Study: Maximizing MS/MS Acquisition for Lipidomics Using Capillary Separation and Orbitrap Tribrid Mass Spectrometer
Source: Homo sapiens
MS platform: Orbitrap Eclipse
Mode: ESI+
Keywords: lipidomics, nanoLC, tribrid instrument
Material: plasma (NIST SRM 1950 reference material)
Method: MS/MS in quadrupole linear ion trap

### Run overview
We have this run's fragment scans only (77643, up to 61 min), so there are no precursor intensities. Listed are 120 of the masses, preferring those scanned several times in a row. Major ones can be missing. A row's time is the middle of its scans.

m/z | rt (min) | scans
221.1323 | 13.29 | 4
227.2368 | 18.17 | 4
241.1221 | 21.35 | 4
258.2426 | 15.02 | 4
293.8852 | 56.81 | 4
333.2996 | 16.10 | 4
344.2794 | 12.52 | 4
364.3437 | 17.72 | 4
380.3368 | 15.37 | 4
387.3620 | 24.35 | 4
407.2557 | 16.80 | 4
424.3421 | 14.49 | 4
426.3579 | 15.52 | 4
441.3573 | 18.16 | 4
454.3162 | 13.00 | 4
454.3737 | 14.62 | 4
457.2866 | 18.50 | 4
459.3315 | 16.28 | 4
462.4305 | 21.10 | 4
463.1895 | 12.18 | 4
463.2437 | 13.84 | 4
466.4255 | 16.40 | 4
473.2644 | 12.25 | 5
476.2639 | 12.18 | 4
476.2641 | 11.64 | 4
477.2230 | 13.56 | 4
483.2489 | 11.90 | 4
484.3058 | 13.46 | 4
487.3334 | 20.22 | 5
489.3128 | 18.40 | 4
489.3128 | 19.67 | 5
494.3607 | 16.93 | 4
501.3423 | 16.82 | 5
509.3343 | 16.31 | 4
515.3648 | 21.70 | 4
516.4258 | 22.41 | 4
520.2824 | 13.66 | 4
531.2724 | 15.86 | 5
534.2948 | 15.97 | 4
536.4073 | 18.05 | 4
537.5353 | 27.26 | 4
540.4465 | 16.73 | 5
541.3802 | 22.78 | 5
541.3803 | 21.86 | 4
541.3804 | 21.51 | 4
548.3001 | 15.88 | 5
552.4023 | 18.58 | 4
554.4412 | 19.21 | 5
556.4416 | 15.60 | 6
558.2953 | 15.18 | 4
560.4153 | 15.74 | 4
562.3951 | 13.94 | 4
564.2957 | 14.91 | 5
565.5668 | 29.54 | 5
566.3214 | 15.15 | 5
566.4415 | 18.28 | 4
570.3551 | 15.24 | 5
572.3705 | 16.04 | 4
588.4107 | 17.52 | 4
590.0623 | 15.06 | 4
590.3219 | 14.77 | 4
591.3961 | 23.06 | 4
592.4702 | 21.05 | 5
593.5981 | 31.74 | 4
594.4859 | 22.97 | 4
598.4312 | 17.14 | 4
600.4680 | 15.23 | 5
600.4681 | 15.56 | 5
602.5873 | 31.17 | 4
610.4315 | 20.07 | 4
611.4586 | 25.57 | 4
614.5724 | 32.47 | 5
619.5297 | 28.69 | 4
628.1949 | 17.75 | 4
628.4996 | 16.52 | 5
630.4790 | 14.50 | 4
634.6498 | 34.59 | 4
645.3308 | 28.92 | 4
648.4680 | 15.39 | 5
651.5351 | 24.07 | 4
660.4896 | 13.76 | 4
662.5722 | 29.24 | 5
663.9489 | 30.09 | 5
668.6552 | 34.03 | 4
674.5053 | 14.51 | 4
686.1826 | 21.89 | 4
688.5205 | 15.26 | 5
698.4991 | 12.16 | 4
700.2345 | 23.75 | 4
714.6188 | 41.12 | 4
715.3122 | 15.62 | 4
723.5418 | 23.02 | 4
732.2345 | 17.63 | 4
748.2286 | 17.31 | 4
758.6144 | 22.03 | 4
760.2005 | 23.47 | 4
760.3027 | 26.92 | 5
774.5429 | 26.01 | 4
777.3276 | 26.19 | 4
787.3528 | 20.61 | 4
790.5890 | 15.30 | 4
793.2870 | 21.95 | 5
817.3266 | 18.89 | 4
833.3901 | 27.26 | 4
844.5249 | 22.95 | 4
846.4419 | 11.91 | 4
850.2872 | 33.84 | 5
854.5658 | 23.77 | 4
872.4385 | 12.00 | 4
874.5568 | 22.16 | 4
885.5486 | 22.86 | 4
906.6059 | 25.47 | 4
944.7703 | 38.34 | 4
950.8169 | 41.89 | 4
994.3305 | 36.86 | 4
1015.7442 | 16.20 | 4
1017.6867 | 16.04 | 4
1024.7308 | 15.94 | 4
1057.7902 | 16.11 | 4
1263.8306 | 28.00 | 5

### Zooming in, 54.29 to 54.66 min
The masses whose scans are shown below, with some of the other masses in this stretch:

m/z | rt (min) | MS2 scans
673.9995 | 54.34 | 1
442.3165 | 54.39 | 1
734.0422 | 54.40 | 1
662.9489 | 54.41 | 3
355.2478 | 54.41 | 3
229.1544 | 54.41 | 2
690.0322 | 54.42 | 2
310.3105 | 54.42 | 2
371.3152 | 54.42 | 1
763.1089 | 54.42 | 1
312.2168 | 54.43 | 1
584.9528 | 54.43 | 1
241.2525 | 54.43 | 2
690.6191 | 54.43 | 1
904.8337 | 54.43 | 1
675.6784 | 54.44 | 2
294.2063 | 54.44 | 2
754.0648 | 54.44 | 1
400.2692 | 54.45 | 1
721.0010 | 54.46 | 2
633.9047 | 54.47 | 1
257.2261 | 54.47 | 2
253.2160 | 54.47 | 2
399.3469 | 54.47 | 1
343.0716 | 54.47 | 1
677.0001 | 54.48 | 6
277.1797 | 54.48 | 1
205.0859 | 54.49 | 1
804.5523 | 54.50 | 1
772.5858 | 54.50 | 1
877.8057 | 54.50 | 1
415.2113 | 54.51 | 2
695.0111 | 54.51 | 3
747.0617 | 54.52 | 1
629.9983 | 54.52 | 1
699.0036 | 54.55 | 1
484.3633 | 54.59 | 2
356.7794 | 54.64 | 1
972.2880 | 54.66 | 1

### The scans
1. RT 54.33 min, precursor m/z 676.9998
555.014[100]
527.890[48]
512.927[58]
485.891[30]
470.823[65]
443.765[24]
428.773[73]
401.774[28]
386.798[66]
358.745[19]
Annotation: Reads as inorganic or metal-containing ion. Estimated probability 0.65.

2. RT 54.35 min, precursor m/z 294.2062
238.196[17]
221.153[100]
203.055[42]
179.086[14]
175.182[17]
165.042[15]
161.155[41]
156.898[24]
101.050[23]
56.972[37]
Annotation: Tentative composition C17H28NO3+.

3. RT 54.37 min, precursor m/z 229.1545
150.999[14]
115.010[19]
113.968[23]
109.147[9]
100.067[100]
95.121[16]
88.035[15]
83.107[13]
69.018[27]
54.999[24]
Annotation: Tentative composition C11H21N2O3+. A better scan would help confirm this. Much of the strong signal is not assigned to this ion.

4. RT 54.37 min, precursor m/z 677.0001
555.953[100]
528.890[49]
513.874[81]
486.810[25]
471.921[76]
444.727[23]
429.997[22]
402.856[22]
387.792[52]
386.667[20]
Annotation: Reads as inorganic or metal-containing ion. Estimated probability 0.65.

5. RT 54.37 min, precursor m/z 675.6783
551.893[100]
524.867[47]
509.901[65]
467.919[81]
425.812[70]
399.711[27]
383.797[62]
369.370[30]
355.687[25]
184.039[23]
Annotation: Reads as inorganic or metal-containing ion. Estimated probability 0.65.

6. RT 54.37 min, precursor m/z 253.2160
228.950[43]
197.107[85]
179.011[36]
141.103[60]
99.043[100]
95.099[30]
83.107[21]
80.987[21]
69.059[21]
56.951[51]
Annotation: Tentative composition C16H29O2+. Much of the strong signal is not assigned to this ion.

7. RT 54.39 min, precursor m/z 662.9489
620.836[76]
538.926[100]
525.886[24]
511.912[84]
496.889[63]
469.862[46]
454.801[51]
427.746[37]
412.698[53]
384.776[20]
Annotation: Reads as inorganic or metal-containing ion. Estimated probability 0.65.

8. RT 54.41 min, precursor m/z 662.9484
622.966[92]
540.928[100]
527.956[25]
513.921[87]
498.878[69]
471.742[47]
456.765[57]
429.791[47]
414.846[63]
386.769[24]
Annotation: Reads as inorganic or metal-containing ion. Estimated probability 0.65.

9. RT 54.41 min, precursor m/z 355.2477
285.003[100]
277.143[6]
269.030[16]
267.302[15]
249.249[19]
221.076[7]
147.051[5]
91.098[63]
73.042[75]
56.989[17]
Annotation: Reads as siloxane background ion. A better scan would help confirm this. Estimated probability 0.93.

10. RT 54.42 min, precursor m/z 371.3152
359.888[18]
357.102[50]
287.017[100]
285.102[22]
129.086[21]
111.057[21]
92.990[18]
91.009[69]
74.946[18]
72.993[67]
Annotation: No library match. No confident formula.

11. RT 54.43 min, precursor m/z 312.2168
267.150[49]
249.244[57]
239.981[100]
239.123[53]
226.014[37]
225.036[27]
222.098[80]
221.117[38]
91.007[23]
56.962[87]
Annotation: Tentative composition C17H30NO4+. Much of the strong signal is not assigned to this ion.

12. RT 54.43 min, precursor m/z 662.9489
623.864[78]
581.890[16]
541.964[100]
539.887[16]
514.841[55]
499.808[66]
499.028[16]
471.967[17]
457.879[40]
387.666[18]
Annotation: Reads as inorganic or metal-containing ion. Estimated probability 0.65.

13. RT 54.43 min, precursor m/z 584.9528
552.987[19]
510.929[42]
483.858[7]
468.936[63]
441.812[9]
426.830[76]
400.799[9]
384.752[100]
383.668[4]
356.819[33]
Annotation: Reads as inorganic or metal-containing ion. Estimated probability 0.65.

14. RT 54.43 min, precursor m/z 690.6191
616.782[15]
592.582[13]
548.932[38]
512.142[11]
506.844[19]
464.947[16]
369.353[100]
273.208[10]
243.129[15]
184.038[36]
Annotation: Level 3: CE 20:4 | C47H76O2 | [M+NH4]+. The chain is known only by its carbons and double bonds.
Peak assignments: 184.038 C11H6NO2+; 273.208 C18H27NO+•; 592.582 C42H74N+ (C5H6O2 lost)

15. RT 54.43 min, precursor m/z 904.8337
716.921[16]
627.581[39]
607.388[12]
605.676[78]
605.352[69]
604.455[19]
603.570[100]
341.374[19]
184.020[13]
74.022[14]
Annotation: Ion C57H110NO6+, likely [M+NH4]+ of C57H106O6; structure open.

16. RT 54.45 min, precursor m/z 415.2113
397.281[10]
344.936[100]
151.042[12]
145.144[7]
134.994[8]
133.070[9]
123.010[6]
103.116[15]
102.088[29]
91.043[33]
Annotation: Tentative composition C24H31O6+. A better scan would help confirm this. Much of the strong signal is not assigned to this ion.

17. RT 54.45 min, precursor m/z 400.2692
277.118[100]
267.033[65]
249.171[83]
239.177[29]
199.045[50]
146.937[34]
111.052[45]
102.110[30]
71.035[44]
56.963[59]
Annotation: Tentative composition C21H38NO6+. Much of the strong signal is not assigned to this ion.

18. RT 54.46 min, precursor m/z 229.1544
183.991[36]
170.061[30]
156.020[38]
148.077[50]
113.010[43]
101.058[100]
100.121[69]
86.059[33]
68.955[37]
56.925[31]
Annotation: Tentative composition C11H21N2O3+. A better scan would help confirm this. Much of the strong signal is not assigned to this ion.

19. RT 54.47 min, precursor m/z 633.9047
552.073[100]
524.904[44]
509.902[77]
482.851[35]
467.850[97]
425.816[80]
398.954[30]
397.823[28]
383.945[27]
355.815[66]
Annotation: Reads as inorganic or metal-containing ion. Estimated probability 0.65.

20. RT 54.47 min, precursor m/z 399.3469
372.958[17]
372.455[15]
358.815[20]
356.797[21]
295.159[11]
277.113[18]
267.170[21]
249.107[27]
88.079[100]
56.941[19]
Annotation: Tentative composition C24H47O4+. Much of the strong signal is not assigned to this ion.

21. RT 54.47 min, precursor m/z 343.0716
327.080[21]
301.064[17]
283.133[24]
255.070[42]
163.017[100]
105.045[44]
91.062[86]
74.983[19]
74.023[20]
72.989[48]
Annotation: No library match. No confident formula.

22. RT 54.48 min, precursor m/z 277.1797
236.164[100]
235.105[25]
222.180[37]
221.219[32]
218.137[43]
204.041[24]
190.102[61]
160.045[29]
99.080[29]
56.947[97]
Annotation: Tentative composition C17H25O3+. Another ion of the same compound would help confirm this. Much of the strong signal is not assigned to this ion.

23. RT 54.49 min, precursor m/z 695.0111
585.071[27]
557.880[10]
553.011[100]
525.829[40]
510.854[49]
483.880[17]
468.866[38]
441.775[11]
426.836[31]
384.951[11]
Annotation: Reads as inorganic or metal-containing ion. Estimated probability 0.65.

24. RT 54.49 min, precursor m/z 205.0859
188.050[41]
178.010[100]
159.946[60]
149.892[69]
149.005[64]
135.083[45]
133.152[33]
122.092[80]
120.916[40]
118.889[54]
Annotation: Tentative composition C12H13O3+. Much of the strong signal is not assigned to this ion.

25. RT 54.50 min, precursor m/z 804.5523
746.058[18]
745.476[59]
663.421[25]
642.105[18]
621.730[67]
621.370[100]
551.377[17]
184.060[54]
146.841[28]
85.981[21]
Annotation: Tentative composition C44H80NNaO8P+. Much of the strong signal is not assigned to this ion.

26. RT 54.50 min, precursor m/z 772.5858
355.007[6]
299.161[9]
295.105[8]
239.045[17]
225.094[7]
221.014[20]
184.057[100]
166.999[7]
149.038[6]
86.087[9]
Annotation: Tentative composition C43H83NO8P+.

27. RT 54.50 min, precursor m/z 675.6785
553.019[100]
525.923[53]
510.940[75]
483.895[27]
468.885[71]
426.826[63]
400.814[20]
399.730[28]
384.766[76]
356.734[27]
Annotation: Reads as inorganic or metal-containing ion. Estimated probability 0.65.

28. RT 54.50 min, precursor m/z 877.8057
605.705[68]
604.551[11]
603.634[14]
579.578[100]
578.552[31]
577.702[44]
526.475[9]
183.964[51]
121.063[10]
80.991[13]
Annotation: Tentative composition C55H106NO6+. What was isolated is the M+1 isotope of that ion.

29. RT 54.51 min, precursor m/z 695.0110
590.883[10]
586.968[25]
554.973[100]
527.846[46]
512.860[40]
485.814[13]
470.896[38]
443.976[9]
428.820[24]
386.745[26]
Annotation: Reads as inorganic or metal-containing ion. Estimated probability 0.65.

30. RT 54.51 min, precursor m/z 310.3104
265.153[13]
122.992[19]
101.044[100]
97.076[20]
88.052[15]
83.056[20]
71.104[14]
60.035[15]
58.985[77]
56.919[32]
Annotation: Tentative composition C20H40NO+. Much of the strong signal is not assigned to this ion.

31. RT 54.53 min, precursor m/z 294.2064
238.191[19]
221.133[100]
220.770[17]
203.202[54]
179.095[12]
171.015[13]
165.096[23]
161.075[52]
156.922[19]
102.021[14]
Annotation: Tentative composition C17H28NO3+. Much of the strong signal is not assigned to this ion.

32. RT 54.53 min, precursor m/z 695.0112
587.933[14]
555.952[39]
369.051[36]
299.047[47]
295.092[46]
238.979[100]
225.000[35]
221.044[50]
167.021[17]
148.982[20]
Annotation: Reads as inorganic or metal-containing ion. A better scan would help confirm this. Estimated probability 0.78.

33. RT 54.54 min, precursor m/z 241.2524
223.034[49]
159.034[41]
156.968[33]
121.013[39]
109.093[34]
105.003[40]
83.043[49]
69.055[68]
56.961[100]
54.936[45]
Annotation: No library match. No confident formula.

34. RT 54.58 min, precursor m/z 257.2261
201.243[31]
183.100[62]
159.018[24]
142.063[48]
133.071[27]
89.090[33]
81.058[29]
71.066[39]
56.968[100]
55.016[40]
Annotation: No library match. No confident formula.

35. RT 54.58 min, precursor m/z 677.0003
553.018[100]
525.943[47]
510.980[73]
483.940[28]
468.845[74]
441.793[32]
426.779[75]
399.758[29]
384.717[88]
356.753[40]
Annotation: Reads as inorganic or metal-containing ion. Estimated probability 0.65.

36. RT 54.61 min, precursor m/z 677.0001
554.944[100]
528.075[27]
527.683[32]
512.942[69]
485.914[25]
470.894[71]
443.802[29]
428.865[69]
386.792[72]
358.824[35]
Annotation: Reads as inorganic or metal-containing ion. Estimated probability 0.65.

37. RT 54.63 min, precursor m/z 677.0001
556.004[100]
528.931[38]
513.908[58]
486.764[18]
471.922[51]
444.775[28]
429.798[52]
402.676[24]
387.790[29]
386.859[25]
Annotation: Reads as inorganic or metal-containing ion. Estimated probability 0.65.

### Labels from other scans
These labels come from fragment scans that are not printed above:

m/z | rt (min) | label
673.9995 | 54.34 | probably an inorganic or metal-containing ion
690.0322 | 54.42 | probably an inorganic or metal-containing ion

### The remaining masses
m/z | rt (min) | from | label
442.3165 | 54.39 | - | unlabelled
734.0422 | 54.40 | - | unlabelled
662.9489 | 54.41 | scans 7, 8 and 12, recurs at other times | probably an inorganic or metal-containing ion (perhaps background, or a peak's tail)
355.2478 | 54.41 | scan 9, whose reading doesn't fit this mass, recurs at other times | unlabelled (perhaps background, or a peak's tail)
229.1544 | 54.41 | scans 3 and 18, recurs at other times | tentatively C11H21N2O3+ (the spectrum may be mixed) (perhaps background, or a peak's tail)
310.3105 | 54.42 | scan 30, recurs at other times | tentatively C20H40NO+ (the spectrum may be mixed) (perhaps background, or a peak's tail)
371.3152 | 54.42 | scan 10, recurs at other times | unlabelled (perhaps background, or a peak's tail)
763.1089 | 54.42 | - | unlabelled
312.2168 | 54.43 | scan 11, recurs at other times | tentatively C17H30NO4+ (the spectrum may be mixed) (perhaps background, or a peak's tail)
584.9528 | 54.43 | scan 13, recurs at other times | probably an inorganic or metal-containing ion (perhaps background, or a peak's tail)
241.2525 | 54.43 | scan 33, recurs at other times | unlabelled (perhaps background, or a peak's tail)
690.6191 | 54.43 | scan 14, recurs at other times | CE 20:4, C47H76O2 [M+NH4]+ (perhaps background, or a peak's tail)
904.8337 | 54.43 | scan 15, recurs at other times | probably C57H106O6 [M+NH4]+ (perhaps background, or a peak's tail)
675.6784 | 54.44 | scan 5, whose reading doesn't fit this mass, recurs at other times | unlabelled (perhaps background, or a peak's tail)
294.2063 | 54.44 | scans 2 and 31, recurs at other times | tentatively C17H28NO3+ (perhaps background, or a peak's tail)
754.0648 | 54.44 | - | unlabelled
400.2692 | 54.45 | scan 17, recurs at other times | tentatively C21H38NO6+ (the spectrum may be mixed) (perhaps background, or a peak's tail)
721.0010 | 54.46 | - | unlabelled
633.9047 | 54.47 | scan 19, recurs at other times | probably an inorganic or metal-containing ion (perhaps background, or a peak's tail)
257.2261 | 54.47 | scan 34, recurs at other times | unlabelled (perhaps background, or a peak's tail)
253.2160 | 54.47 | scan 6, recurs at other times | tentatively C16H29O2+ (the spectrum may be mixed) (perhaps background, or a peak's tail)
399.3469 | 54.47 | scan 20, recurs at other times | tentatively C24H47O4+ (the spectrum may be mixed) (perhaps background, or a peak's tail)
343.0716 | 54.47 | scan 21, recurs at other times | unlabelled (perhaps background, or a peak's tail)
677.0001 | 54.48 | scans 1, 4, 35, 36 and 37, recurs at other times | probably an inorganic or metal-containing ion (perhaps background, or a peak's tail)
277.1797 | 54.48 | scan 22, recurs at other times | tentatively C17H25O3+ (the spectrum may be mixed) (perhaps background, or a peak's tail)
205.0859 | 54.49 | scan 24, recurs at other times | tentatively C12H13O3+ (the spectrum may be mixed) (perhaps background, or a peak's tail)
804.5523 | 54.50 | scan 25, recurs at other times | tentatively C44H80NNaO8P+ (the spectrum may be mixed) (perhaps background, or a peak's tail)
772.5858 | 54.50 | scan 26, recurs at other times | tentatively C43H83NO8P+ (perhaps background, or a peak's tail)
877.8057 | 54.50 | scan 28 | perhaps an isotope peak of C55H106NO6+
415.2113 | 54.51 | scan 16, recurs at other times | tentatively C24H31O6+ (the spectrum may be mixed) (perhaps background, or a peak's tail)
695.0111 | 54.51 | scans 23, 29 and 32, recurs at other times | probably an inorganic or metal-containing ion (perhaps background, or a peak's tail)
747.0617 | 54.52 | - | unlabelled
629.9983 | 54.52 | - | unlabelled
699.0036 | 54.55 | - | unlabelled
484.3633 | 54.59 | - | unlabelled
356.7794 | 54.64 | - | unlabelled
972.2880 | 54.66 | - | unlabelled